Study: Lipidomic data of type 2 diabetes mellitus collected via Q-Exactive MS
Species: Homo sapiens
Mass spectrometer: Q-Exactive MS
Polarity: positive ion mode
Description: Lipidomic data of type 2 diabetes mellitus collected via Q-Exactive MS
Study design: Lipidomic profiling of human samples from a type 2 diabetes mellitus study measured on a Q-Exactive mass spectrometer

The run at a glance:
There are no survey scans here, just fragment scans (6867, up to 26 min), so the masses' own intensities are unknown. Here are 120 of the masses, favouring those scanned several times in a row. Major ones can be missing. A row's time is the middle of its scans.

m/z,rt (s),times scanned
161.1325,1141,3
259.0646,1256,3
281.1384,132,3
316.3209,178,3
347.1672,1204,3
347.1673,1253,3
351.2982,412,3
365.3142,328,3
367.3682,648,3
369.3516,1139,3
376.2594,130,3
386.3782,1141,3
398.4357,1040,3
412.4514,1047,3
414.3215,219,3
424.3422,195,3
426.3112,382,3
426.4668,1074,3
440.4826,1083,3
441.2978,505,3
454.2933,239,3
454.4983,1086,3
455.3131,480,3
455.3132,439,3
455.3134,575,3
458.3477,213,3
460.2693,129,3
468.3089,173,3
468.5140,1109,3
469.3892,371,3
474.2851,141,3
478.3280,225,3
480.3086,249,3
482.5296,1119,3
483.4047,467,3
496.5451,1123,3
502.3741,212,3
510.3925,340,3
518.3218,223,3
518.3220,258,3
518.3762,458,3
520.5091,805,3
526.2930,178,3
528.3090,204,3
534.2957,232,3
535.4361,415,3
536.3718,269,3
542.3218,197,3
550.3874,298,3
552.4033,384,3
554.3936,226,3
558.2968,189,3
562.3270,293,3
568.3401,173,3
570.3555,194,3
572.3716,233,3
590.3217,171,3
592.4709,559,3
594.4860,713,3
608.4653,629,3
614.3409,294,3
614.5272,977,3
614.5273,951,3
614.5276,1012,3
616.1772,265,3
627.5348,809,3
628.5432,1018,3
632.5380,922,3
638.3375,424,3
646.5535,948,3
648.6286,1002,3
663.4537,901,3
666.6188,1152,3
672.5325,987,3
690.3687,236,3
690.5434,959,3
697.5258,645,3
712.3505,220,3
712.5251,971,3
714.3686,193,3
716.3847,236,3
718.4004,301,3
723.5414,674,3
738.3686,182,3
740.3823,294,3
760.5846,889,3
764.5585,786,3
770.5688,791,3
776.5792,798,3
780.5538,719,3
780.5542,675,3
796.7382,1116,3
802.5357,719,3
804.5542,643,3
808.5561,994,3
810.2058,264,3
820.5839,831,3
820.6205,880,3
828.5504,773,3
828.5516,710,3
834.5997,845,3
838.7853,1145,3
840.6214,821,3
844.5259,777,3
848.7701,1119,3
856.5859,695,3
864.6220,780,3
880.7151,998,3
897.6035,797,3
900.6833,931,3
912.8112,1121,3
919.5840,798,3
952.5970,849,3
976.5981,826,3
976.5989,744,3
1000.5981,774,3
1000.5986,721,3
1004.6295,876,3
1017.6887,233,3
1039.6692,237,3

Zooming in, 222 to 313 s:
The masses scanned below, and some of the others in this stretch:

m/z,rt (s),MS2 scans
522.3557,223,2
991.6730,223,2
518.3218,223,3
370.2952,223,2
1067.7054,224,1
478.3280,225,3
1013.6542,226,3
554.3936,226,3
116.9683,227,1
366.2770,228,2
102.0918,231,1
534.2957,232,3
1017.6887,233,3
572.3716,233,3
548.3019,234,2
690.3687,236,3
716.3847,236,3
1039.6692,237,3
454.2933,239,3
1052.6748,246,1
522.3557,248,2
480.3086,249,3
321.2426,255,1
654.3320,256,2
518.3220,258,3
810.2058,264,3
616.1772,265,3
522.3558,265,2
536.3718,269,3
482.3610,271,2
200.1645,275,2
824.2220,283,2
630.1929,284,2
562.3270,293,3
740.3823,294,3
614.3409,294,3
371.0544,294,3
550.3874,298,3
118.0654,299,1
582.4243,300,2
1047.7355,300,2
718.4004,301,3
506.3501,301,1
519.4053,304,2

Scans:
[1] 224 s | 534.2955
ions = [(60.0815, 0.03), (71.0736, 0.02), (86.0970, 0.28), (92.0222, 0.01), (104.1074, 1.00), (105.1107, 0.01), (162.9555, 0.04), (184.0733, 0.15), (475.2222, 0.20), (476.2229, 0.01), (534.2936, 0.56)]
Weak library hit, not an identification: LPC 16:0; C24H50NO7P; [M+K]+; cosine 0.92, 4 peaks. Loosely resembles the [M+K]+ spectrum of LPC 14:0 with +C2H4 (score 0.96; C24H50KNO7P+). Formula: undetermined. Fragments with one fitting formula: 104.1074 C5H14NO+, 86.0970 C5H12N+.

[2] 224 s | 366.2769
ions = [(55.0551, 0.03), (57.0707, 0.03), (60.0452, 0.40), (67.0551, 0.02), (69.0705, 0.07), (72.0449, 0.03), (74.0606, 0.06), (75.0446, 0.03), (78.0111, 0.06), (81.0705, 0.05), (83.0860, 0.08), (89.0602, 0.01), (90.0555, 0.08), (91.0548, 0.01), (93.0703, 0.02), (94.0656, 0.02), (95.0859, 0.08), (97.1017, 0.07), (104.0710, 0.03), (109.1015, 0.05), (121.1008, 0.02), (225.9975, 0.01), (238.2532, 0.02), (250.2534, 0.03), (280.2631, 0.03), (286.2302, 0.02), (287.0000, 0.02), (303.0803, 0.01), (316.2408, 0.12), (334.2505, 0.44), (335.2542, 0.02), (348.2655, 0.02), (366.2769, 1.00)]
Best ion formula, uncertain: C19H41ClNO3+. Estimated probability 0.72.
Peak assignments: 366.2769 = C19H41ClNO3+ (precursor) | 316.2408 = C18H35ClNO+ | 286.2302 = C17H33ClN+ | 250.2534 = C17H32N+ | 238.2532 = C16H32N+ | 121.1008 = C9H13+ | 109.1015 = C8H13+ | 104.0710 = C4H10NO2+ | 97.1017 = C7H13+ | 95.0859 = C7H11+ | 94.0656 = C6H8N+ | 93.0703 = C7H9+ | 90.0555 = C3H8NO2+ | 83.0860 = C6H11+ | 81.0705 = C6H9+ | 78.0111 = C2H5ClN+ | 75.0446 = C3H7O2+ | 74.0606 = C3H8NO+ | 72.0449 = C3H6NO+ | 69.0705 = C5H9+ | 60.0452 = C2H6NO+ | 57.0707 = C4H9+ | 55.0551 = C4H7+

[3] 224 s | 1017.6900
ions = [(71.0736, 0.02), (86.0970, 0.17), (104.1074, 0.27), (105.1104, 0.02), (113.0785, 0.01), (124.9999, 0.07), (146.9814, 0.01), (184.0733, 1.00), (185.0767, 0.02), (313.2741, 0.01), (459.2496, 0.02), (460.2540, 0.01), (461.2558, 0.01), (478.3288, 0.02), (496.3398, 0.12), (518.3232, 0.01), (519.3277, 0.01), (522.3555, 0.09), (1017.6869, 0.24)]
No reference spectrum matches. Formula: undetermined. Fragments with one fitting formula: 104.1074 C5H14NO+, 86.0970 C5H12N+.

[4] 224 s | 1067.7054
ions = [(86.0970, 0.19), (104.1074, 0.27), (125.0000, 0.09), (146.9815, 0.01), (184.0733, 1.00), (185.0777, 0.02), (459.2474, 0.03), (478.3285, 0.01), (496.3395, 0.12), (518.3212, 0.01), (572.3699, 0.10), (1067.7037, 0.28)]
Tentatively the lipid LPC 19:2 (C27H52NO7P, [2M+H]+). Another ion of the same compound would help confirm this. Estimated probability 0.89.
Peak assignments: 1067.7037 = C54H105N2O14P2+ (precursor) | 184.0733 = C5H15NO4P+ | 125.0000 = C2H6O4P+ | 104.1074 = C5H14NO+ | 86.0970 = C5H12N+

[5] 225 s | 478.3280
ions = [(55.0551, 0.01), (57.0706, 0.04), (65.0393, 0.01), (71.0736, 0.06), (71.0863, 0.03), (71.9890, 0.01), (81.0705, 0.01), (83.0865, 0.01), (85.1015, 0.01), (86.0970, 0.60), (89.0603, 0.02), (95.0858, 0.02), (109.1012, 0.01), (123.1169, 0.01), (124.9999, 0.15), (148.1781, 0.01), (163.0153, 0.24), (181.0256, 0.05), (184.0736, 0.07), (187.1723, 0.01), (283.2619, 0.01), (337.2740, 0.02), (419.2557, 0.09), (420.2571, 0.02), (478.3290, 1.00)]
Probably LPC 16:0, C24H50NO7P, as [M+H-H2O]+. Estimated probability 0.82.
Peak assignments: 478.3290 = C24H49NO6P+ (precursor) | 184.0736 = C5H15NO4P+ | 163.0153 = C5H8O4P+ | 124.9999 = C2H6O4P+ | 86.0970 = C5H12N+ | 71.0863 = C5H11+ | 57.0706 = C4H9+

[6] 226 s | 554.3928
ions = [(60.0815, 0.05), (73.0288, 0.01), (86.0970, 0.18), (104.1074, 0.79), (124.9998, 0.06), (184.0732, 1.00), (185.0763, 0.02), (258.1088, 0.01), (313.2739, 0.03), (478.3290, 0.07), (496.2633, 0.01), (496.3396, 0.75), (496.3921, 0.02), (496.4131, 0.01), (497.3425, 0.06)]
C26H57N3O7P+; most likely C26H53N2O7P as [M+NH4]+. No structure assigned. Estimated probability 0.72.
Peak assignments: 124.9998 = C2H6O4P+ | 104.1074 = C5H14NO+ | 86.0970 = C5H12N+ | 60.0815 = C3H10N+

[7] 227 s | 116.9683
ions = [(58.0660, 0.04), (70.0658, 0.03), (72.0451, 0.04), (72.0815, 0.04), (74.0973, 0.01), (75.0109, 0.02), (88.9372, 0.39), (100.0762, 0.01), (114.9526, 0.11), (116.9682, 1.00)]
Reads as inorganic or metal-containing ion. Estimated probability 0.80.

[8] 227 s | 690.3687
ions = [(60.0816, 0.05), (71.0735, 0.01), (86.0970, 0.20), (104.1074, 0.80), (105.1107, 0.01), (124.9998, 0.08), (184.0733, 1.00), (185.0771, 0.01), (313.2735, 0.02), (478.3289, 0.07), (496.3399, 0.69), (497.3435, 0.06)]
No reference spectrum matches. Formula: undetermined. Fragments with one fitting formula: 104.1074 C5H14NO+, 86.0970 C5H12N+.

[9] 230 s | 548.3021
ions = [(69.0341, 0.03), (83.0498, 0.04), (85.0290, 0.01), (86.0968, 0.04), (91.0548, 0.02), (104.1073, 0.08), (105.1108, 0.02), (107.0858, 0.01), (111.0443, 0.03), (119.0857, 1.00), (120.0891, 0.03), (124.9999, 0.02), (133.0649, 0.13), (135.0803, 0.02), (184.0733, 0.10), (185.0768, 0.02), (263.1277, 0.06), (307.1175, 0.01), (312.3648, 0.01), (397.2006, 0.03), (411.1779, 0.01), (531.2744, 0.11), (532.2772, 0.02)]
Best ion formula, uncertain: C33H42NO6+. Estimated probability 0.57.
Peak assignments: 531.2744 = C33H39O6+ | 263.1277 = C15H19O4+ | 133.0649 = C9H9O+ | 119.0857 = C9H11+

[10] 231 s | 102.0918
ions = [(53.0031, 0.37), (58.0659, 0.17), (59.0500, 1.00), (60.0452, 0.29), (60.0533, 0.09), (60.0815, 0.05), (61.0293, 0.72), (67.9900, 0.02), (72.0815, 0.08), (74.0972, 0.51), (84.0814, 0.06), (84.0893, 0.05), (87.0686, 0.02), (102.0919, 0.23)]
Best ion formula, uncertain: C5H12NO+. Estimated probability 0.90.
Peak assignments: 102.0919 = C5H12NO+ (precursor) | 84.0814 = C5H10N+ | 74.0972 = C4H12N+ | 72.0815 = C4H10N+ | 60.0815 = C3H10N+ | 60.0452 = C2H6NO+ | 59.0500 = C3H7O+ | 58.0659 = C3H8N+

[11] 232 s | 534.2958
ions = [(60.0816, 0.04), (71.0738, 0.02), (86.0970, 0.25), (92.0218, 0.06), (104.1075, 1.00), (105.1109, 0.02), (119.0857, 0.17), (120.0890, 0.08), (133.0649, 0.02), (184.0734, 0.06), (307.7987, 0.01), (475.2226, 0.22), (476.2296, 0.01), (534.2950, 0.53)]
Probably LPC 16:0, C24H50NO7P, as [M+K]+. Estimated probability 0.82.
Peak assignments: 534.2950 = C24H50KNO7P+ (precursor) | 475.2226 = C21H41KO7P+ | 119.0857 = C9H11+ | 104.1075 = C5H14NO+ | 86.0970 = C5H12N+ | 60.0816 = C3H10N+

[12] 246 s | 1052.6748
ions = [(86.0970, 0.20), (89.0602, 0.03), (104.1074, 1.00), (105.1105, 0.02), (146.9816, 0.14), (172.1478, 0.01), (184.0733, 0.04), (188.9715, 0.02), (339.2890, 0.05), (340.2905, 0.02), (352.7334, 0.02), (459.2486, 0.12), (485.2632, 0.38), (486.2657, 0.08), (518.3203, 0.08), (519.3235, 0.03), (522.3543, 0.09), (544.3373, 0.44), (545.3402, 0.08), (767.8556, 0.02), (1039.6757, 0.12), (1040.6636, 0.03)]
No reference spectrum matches. Formula: undetermined. Fragments with one fitting formula: 104.1074 C5H14NO+, 86.0970 C5H12N+.

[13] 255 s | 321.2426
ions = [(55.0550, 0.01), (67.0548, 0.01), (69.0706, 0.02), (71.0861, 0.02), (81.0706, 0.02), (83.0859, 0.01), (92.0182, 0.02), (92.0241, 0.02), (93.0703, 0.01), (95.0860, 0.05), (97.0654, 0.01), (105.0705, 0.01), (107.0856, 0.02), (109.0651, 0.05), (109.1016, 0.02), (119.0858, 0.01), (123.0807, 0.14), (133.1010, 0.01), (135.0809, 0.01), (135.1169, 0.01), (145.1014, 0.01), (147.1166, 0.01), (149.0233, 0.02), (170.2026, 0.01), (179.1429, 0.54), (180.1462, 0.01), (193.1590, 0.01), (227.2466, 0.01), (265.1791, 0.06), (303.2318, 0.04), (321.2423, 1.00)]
Tentatively the lipid FA 20:4;O (C20H32O3, [M+H]+). Estimated probability 0.51.
Peak assignments: 321.2423 = C20H33O3+ (precursor) | 179.1429 = C12H19O+ | 123.0807 = C8H11O+ | 109.0651 = C7H9O+ | 95.0860 = C7H11+ | 81.0706 = C6H9+ | 69.0706 = C5H9+

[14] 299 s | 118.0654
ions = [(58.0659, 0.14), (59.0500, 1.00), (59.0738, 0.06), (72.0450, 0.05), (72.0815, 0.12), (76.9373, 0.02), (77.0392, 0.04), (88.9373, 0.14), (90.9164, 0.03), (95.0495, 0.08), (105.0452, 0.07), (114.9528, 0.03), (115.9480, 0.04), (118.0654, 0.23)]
Best ion formula, uncertain: C8H8N+. The call may need more than this one scan.

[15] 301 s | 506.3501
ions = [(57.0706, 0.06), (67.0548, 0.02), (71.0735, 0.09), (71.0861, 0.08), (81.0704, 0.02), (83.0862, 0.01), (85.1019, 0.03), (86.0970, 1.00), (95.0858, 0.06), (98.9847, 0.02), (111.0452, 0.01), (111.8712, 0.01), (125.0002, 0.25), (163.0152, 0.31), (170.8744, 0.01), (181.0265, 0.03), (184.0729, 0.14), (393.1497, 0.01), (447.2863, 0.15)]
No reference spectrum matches. Formula: undetermined. Fragments with one fitting formula: 95.0858 C7H11+, 86.0970 C5H12N+, 71.0861 C5H11+.

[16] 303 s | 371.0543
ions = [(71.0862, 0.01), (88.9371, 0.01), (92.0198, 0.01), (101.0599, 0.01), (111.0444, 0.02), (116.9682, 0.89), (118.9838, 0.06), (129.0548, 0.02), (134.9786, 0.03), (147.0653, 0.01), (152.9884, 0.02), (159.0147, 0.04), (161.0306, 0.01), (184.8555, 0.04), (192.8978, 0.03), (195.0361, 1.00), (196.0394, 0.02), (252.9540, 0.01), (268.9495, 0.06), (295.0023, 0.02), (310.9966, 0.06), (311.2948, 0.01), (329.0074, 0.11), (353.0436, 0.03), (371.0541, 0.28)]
Reads as metal adduct ion. Estimated probability 0.78.

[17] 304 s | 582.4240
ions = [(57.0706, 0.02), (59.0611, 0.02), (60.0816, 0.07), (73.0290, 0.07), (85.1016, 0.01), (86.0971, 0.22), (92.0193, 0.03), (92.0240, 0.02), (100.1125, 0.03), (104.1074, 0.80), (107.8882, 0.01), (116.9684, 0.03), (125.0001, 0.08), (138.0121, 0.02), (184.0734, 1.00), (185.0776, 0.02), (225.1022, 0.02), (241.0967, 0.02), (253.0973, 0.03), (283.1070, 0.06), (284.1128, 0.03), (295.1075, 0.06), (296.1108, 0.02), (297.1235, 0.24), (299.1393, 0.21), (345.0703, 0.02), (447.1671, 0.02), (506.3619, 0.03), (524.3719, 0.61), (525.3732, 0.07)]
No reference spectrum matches. Formula: undetermined. Fragments with one fitting formula: 104.1074 C5H14NO+, 86.0971 C5H12N+, 73.0290 C3H5O2+.

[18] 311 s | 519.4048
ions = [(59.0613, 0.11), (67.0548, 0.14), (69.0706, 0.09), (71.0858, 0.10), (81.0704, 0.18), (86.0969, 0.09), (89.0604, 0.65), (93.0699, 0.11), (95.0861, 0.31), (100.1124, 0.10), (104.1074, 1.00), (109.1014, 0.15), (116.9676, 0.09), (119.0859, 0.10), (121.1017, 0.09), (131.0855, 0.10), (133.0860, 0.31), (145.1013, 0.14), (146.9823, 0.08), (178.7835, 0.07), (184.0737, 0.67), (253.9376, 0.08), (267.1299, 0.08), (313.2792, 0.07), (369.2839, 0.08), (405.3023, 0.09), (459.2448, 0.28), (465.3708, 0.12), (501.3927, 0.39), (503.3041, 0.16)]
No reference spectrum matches. Formula: undetermined. Fragments with one fitting formula: 145.1013 C11H13+, 133.0860 C6H13O3+, 131.0855 C10H11+, 121.1017 C9H13+, 119.0859 C9H11+, 109.1014 C8H13+, 104.1074 C5H14NO+, 100.1124 C6H14N+, 95.0861 C7H11+, 93.0699 C7H9+, 89.0604 C4H9O2+, 86.0969 C5H12N+, 81.0704 C6H9+, 71.0858 C5H11+, 69.0706 C5H9+, 67.0548 C5H7+.

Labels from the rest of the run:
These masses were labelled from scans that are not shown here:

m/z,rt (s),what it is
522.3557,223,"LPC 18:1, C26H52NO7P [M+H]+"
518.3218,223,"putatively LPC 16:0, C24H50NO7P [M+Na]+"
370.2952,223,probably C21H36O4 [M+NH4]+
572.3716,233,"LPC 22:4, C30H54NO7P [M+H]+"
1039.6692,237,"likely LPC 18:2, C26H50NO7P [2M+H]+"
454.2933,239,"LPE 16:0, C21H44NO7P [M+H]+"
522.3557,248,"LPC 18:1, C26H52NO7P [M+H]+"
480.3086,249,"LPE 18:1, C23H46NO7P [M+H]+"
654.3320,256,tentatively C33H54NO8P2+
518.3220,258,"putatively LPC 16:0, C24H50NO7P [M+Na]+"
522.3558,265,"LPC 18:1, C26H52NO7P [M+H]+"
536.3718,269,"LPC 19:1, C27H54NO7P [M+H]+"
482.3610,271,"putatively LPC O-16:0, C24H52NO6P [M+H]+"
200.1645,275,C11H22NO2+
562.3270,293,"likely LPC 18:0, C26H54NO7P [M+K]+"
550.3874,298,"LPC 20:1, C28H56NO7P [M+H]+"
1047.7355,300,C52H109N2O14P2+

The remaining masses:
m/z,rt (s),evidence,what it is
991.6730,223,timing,probably [2M+H]+ of the molecule that gives 518.3218 (putatively LPC 16:0)
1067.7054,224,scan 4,"tentatively LPC 19:2, C27H52NO7P [2M+H]+"
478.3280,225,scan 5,"likely LPC 16:0, C24H50NO7P [M+H-H2O]+"
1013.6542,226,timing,probably [2M+Na]+ of the molecule that gives 518.3218 (putatively LPC 16:0)
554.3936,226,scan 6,probably C26H53N2O7P [M+NH4]+
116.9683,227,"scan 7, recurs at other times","probably an inorganic or metal-containing ion (perhaps background, or a peak's tail)"
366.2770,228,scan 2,tentatively C19H41ClNO3+
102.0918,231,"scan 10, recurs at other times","tentatively C5H12NO+ (perhaps background, or a peak's tail)"
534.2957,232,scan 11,"likely LPC 16:0, C24H50NO7P [M+K]+"
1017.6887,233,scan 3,unknown
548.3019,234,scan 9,tentatively C33H42NO6+
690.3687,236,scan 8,unknown
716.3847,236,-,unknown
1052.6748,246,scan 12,unknown
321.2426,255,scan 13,"tentatively FA 20:4;O, C20H32O3 [M+H]+"
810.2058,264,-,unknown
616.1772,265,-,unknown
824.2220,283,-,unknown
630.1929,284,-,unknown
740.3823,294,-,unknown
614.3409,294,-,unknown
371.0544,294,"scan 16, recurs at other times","probably a metal adduct ion (perhaps background, or a peak's tail)"
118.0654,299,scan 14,tentatively C8H8N+
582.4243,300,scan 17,unknown
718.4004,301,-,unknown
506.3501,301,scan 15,unknown
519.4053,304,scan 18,unknown

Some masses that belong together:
- At 223 s, 3 masses probably come from one molecule, putatively LPC 16:0 (C24H50NO7P): 518.3218 [M+Na]+, 991.6730 [2M+H]+ and 1013.6542 [2M+Na]+.